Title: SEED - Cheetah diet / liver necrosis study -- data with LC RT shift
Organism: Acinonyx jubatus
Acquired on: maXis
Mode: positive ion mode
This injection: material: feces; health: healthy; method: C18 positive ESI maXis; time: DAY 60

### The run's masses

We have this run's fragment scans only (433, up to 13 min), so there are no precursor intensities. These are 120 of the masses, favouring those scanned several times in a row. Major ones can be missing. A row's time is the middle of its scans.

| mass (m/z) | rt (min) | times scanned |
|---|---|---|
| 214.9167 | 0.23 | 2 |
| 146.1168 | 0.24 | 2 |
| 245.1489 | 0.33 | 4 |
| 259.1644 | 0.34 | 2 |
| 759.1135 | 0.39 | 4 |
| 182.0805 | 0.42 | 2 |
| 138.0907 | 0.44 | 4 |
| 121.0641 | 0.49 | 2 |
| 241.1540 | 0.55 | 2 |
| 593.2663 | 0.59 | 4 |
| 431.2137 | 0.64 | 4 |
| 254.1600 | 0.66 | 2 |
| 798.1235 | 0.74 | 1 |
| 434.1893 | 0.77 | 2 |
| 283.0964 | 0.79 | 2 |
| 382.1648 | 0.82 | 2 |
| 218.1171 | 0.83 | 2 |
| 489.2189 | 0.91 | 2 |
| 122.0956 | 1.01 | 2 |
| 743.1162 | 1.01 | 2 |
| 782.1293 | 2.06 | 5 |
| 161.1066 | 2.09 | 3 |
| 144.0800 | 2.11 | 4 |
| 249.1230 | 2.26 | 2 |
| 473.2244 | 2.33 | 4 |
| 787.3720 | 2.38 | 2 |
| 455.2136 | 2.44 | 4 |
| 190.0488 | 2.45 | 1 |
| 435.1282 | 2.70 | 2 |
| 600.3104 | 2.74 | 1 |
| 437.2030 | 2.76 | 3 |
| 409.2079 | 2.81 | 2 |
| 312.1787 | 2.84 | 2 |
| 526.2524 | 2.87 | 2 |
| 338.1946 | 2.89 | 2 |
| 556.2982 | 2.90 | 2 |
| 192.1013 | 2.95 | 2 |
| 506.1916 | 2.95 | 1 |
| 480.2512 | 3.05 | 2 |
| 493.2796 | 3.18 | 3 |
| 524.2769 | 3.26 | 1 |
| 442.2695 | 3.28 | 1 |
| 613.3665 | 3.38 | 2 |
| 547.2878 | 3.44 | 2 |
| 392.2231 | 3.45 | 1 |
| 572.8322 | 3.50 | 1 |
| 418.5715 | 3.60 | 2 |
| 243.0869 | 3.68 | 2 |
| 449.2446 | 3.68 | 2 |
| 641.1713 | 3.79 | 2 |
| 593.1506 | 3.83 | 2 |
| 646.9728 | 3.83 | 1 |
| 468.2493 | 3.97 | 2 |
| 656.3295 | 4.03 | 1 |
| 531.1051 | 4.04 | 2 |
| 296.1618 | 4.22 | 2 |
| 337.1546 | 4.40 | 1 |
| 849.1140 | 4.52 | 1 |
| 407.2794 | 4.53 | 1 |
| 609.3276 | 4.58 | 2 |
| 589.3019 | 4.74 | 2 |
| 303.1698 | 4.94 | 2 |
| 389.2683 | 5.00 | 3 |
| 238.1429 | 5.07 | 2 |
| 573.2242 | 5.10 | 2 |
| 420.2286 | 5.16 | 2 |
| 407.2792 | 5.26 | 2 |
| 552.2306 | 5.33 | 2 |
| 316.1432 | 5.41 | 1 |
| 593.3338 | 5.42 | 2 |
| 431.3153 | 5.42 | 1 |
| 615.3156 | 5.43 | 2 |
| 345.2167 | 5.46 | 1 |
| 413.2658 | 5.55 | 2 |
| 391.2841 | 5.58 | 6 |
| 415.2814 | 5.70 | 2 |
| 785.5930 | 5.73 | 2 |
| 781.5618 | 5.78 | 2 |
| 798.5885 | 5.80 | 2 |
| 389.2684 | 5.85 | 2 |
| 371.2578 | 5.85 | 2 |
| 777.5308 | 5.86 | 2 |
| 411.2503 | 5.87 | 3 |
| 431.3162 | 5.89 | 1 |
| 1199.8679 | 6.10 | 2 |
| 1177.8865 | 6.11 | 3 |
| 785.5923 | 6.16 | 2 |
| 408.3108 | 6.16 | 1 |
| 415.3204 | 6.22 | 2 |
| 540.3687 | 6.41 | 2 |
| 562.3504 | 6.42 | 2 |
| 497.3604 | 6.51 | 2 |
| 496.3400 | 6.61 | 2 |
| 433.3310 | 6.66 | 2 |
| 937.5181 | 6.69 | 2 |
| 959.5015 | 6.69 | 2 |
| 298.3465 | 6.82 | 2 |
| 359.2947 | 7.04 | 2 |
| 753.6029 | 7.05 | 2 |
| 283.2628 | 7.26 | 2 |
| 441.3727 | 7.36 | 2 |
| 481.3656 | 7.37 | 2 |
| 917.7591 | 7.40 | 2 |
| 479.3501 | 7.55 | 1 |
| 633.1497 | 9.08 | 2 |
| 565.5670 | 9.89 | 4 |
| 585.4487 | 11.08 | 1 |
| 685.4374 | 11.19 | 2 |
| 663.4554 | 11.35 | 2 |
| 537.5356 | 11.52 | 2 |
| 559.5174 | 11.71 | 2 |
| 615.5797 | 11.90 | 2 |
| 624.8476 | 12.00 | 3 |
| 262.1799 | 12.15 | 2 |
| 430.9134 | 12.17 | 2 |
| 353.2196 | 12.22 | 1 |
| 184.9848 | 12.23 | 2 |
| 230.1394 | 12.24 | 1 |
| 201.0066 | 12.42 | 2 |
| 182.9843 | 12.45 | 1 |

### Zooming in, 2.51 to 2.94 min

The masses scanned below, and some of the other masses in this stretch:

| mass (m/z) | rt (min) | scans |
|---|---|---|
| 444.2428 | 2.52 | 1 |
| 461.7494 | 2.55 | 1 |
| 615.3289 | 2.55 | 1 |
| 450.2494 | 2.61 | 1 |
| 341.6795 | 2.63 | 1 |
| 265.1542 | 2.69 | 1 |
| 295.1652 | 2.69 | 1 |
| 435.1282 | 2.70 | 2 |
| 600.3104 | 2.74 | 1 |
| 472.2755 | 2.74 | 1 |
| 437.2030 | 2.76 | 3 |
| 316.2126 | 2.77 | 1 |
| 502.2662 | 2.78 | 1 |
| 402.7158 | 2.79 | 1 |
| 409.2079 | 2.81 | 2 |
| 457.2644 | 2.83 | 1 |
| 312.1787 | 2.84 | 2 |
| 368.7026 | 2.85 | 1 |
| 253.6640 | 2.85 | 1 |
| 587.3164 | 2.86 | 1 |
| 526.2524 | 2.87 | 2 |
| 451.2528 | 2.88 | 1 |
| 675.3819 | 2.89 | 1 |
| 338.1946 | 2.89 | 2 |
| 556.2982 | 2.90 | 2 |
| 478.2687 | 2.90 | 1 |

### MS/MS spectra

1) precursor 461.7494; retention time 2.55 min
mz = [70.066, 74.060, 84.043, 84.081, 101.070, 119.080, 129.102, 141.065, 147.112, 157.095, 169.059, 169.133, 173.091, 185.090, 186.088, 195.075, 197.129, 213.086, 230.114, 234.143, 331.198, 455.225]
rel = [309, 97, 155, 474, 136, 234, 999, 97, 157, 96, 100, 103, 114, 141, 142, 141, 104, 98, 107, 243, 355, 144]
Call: Low-mass fragments fit 169.133 C9H17N2O+, 141.065 C6H9N2O2+, 119.080 C4H11N2O2+, 101.070 C4H9N2O+, 84.081 C5H10N+, 74.060 C3H8NO+, 70.066 C4H8N+.

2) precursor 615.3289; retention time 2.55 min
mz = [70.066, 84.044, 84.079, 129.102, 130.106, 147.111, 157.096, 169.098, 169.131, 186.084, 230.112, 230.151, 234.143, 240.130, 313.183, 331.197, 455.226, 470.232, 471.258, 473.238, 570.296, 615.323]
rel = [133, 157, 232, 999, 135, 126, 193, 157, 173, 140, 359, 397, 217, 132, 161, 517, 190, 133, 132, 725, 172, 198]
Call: Low-mass fragments fit 147.111 C6H15N2O2+, 129.102 C6H13N2O+, 84.079 C5H10N+, 84.044 C4H6NO+, 70.066 C4H8N+.

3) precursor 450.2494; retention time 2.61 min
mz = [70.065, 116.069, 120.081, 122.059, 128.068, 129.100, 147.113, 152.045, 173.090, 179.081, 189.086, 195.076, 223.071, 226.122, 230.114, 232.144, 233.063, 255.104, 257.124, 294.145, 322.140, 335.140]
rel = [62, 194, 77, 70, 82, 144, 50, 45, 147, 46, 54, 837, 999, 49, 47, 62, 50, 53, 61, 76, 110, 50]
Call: Low-mass fragments fit 120.081 C8H10N+, 116.069 C5H10NO2+, 70.065 C4H8N+.

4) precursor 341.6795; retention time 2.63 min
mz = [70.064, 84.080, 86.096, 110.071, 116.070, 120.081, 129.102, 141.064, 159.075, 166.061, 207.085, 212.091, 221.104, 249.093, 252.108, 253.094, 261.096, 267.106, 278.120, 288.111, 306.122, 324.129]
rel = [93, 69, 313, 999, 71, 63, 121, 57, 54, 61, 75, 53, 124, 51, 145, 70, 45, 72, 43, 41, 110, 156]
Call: Low-mass fragments fit 129.102 C6H13N2O+, 120.081 C8H10N+, 116.070 C5H10NO2+, 86.096 C5H12N+, 84.080 C5H10N+, 70.064 C4H8N+.

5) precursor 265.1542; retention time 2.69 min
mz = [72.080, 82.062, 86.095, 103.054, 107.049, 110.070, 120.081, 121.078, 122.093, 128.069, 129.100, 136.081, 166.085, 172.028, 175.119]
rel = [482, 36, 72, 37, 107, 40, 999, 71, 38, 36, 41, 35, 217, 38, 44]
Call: Ion C14H21N2O3+, likely [M+H]+ of C14H20N2O3; structure open. (p = 0.97).
Peak assignments:
- 72.080: C4H10N+
- 86.095: C5H12N+
- 107.049: C7H7O+
- 120.081: C8H10N+
- 166.085: C9H12NO2+ (loss of C5H9NO)
Chance of each structure for C14H20N2O3 [M+H]+:
- Valylphenylalanine, CC(C)C(N)C(=O)NC(Cc1ccccc1)C(=O)O, p=0.10
- not listed, p=0.90

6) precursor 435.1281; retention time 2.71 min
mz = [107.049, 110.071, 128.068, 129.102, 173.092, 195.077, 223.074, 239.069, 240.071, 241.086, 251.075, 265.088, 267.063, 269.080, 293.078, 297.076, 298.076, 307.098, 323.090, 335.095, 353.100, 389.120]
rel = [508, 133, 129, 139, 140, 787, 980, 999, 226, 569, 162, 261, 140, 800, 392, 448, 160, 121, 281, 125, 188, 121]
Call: Precursor loses CH2O2 to 389.120.

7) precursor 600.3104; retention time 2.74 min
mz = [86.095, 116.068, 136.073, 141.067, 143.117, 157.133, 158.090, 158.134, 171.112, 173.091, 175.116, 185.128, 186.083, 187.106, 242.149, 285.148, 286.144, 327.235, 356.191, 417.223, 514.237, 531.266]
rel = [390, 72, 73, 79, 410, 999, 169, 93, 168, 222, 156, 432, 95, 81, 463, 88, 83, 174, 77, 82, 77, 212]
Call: Low-mass fragments fit 173.091 C7H13N2O3+, 86.095 C5H12N+.

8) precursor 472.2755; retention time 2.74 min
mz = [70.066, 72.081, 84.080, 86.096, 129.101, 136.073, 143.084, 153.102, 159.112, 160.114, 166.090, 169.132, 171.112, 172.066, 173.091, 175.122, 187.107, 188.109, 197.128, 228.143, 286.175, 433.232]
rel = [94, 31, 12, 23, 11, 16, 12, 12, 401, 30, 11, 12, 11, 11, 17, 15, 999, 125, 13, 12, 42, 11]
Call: Best ion formula, uncertain: C21H38N5O7+. (p = 0.53).
Peak assignments:
- 70.066: C4H8N+
- 159.112: C7H15N2O2+
- 187.107: C8H15N2O3+
- 286.175: C13H24N3O4+

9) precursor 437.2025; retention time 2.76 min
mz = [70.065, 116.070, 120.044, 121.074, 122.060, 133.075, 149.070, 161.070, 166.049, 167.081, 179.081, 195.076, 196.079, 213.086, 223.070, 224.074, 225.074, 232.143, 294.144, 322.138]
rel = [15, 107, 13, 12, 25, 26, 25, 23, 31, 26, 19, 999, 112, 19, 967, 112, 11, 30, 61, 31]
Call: Best ion formula, uncertain: C20H29N4O7+. (p = 0.58).
Peak assignments:
- 116.070: C5H10NO2+
- 195.076: C9H11N2O3+
- 223.070: C10H11N2O4+
- 294.144: C14H20N3O4+

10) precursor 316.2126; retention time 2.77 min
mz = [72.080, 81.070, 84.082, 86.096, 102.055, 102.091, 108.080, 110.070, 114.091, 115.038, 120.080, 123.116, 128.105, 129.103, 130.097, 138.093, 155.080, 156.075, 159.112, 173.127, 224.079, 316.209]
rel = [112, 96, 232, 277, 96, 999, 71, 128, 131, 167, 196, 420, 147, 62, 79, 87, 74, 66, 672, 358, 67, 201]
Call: Ion C16H30NO5+, likely [M+H]+ of C16H29NO5; structure open. A better scan would help confirm this. (p = 0.82).
Peak assignments:
- 72.080: C4H10N+
- 81.070: C6H9+
- 86.096: C5H12N+
- 102.055: C4H8NO2+
- 102.091: C5H12NO+
- 108.080: C7H10N+
- 114.091: C6H12NO+
- 115.038: C5H7O3+
- 120.080: C8H10N+
- 123.116: C9H15+
- 316.209: precursor
Chance of each structure for C16H29NO5 [M+H]+:
- COC(=O)CCC(=O)OCCN1C(C)(C)CC(O)CC1(C)C, p=0.09
- CC1(C)CC(OC(=O)CCCC(=O)O)CC(C)(C)N1CCO (in silico), p=0.03
- not listed, p=0.88

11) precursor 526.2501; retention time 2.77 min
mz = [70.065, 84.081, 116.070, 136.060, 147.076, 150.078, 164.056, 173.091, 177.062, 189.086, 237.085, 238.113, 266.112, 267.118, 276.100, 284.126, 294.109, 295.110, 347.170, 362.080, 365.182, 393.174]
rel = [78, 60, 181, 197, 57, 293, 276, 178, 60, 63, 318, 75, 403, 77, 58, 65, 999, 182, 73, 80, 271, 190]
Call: Low-mass fragments fit 173.091 C7H13N2O3+, 116.070 C5H10NO2+, 84.081 C5H10N+, 70.065 C4H8N+.

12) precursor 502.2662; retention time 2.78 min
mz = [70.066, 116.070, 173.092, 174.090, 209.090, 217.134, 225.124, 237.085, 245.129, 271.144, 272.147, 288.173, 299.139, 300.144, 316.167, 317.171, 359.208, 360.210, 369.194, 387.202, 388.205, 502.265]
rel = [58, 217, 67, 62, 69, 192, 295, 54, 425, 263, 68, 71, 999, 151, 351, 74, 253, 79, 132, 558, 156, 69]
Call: Best ion formula, uncertain: C25H36N5O6+. (p = 0.65).
Peak assignments:
- 70.066: C4H8N+
- 116.070: C5H10NO2+
- 174.090: C11H12NO+
- 209.090: C10H13N2O3+
- 217.134: C13H17N2O+
- 225.124: C14H15N3+•
- 271.144: C16H19N2O2+
- 288.173: C21H22N+
- 299.139: C17H19N2O3+
- 316.167: C22H22NO+
- 387.202: C20H27N4O4+
- 502.265: precursor

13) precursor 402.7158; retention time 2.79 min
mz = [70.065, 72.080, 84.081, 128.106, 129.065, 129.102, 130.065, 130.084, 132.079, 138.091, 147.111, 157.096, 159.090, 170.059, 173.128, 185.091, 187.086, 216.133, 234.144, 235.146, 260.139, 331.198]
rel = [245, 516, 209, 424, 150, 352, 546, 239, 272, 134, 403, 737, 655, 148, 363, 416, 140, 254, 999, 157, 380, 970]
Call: Low-mass fragments fit 159.090 C10H11N2+, 147.111 C6H15N2O2+, 132.079 C9H10N+, 130.065 C9H8N+, 129.065 C5H9N2O2+, 84.081 C5H10N+, 72.080 C4H10N+, 70.065 C4H8N+.

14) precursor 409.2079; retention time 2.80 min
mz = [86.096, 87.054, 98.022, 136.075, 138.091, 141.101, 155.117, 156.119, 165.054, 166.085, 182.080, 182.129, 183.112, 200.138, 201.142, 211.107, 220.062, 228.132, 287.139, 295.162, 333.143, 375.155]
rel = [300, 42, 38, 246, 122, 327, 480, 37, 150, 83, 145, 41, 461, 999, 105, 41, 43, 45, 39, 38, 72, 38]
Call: Tentatively Asn-Leu-Tyr, CC(C)CC(NC(=O)C(N)CC(N)=O)C(=O)NC(Cc1ccc(O)cc1)C(=O)O or a related isomer (C19H28N4O6, [M+H]+). (p = 0.52).
Peak assignments:
- 86.096: C5H12N+
- 87.054: C3H7N2O+
- 136.075: C8H10NO+
- 138.091: C8H12NO+
- 141.101: C7H13N2O+
- 155.117: C8H15N2O+
- 165.054: C9H9O3+
- 166.085: C9H12NO2+
- 182.080: C9H12NO3+
- 182.129: C9H16N3O+
- 183.112: C9H15N2O2+
- 200.138: C9H18N3O2+
- 211.107: C10H15N2O3+
- 228.132: C10H18N3O3+
- 333.143: C17H21N2O5+ (loss of C2H8N2O)
Chance of each structure for C19H28N4O6 [M+H]+:
- Asn-Leu-Tyr, CC(C)CC(NC(=O)C(N)CC(N)=O)C(=O)NC(Cc1ccc(O)cc1)C(=O)O, p=0.42
- Asn-Ile-Tyr, CCC(C)C(NC(=O)C(N)CC(N)=O)C(=O)NC(Cc1ccc(O)cc1)C(=O)O, p=0.10
- not listed, p=0.48

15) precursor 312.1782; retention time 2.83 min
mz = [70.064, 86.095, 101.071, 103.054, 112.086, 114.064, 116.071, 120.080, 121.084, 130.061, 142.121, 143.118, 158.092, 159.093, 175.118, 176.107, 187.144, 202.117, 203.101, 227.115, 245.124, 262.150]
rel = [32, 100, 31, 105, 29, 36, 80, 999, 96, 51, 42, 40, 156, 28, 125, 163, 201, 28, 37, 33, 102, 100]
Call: Low-mass fragments fit 120.080 C8H10N+, 116.071 C5H10NO2+, 103.054 C8H7+, 86.095 C5H12N+.

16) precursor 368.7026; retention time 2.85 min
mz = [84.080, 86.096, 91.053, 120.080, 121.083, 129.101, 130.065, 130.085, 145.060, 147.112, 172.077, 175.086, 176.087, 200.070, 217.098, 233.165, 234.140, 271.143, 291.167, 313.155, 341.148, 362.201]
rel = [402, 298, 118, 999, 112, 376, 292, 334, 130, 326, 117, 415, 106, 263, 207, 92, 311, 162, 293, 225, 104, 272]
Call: Low-mass fragments fit 147.112 C6H15N2O2+, 145.060 C5H9N2O3+, 130.065 C9H8N+, 120.080 C8H10N+, 91.053 C7H7+, 86.096 C5H12N+, 84.080 C5H10N+.

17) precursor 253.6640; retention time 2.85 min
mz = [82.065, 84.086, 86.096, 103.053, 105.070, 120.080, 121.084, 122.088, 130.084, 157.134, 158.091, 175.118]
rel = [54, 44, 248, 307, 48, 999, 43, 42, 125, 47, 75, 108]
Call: No confident match or formula.

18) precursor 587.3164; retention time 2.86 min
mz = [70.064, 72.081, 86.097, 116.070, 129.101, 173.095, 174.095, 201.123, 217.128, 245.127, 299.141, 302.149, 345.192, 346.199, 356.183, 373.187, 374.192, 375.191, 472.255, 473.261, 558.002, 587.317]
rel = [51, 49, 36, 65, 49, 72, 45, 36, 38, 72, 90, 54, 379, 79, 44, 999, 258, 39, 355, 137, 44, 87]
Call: Best ion formula, uncertain: C29H43N6O7+. (p = 0.54).
Peak assignments:
- 70.064: C4H8N+
- 72.081: C4H10N+
- 116.070: C5H10NO2+
- 129.101: C6H13N2O+
- 173.095: C12H13O+
- 245.127: C14H17N2O2+
- 299.141: C22H19O+
- 302.149: C16H20N3O3+
- 346.199: C20H28NO4+
- 356.183: C21H26NO4+
- 472.255: C24H34N5O5+
- 587.317: precursor

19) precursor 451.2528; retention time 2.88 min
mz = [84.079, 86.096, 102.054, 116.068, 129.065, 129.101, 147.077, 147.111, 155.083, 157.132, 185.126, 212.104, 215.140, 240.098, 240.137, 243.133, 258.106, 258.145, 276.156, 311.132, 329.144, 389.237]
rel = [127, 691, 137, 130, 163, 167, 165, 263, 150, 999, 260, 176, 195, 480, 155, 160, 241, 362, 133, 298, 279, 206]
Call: Low-mass fragments fit 147.111 C6H15N2O2+, 129.065 C5H9N2O2+, 102.054 C4H8NO2+, 86.096 C5H12N+, 84.079 C5H10N+.

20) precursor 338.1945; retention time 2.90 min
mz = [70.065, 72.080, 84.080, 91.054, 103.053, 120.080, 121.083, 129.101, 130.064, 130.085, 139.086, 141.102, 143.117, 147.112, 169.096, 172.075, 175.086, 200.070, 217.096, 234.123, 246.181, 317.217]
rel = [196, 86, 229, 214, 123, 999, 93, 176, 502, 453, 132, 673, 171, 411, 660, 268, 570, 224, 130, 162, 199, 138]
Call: Best ion formula, uncertain: C16H29NNaO5+. This ion alone may not settle the call. (p = 0.75).
Peak assignments:
- 70.065: C4H8N+
- 72.080: C4H10N+
- 84.080: C5H10N+
- 91.054: C7H7+
- 103.053: C8H7+
- 120.080: C8H10N+
- 130.064: C9H8N+
- 130.085: C6H12NO2+
- 172.075: C11H10NO+
- 246.181: C14H25NNaO+ (loss of C2H4O4)

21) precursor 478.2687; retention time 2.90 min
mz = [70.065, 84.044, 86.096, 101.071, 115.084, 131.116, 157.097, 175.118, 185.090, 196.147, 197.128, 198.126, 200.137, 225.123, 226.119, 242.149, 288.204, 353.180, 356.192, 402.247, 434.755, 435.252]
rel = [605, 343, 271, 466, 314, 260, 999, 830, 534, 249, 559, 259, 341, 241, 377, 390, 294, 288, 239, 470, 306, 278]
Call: Low-mass fragments fit 101.071 C4H9N2O+, 86.096 C5H12N+, 84.044 C4H6NO+, 70.065 C4H8N+.

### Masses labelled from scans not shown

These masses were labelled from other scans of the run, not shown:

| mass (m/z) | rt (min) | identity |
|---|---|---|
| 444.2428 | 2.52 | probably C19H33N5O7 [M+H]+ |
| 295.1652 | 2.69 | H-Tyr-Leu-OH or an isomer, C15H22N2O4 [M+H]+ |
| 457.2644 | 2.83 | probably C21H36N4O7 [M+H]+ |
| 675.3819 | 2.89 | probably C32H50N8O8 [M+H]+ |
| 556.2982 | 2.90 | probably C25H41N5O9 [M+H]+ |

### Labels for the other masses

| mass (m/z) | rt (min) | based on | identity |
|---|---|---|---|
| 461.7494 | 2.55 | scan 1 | unknown |
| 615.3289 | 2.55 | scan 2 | unknown |
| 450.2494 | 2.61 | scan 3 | unknown |
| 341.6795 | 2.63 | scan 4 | unknown |
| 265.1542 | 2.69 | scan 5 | probably C14H20N2O3 [M+H]+ |
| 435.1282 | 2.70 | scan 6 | unknown |
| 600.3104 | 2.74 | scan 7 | unknown |
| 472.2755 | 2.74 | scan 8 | tentatively C21H38N5O7+ |
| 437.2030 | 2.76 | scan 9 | tentatively C20H29N4O7+ |
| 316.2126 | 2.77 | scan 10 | probably C16H29NO5 [M+H]+ |
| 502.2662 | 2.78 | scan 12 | tentatively C25H36N5O6+ |
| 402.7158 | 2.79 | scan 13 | unknown |
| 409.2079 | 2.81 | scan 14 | tentatively Asn-Leu-Tyr or an isomer, C19H28N4O6 [M+H]+ |
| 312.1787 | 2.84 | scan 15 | unknown |
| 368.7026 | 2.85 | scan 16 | unknown |
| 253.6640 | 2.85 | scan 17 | unknown |
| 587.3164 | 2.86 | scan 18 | tentatively C29H43N6O7+ |
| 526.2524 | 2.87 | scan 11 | unknown |
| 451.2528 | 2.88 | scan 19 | unknown |
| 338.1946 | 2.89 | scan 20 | tentatively C16H29NNaO5+ |
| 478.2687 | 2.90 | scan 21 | unknown |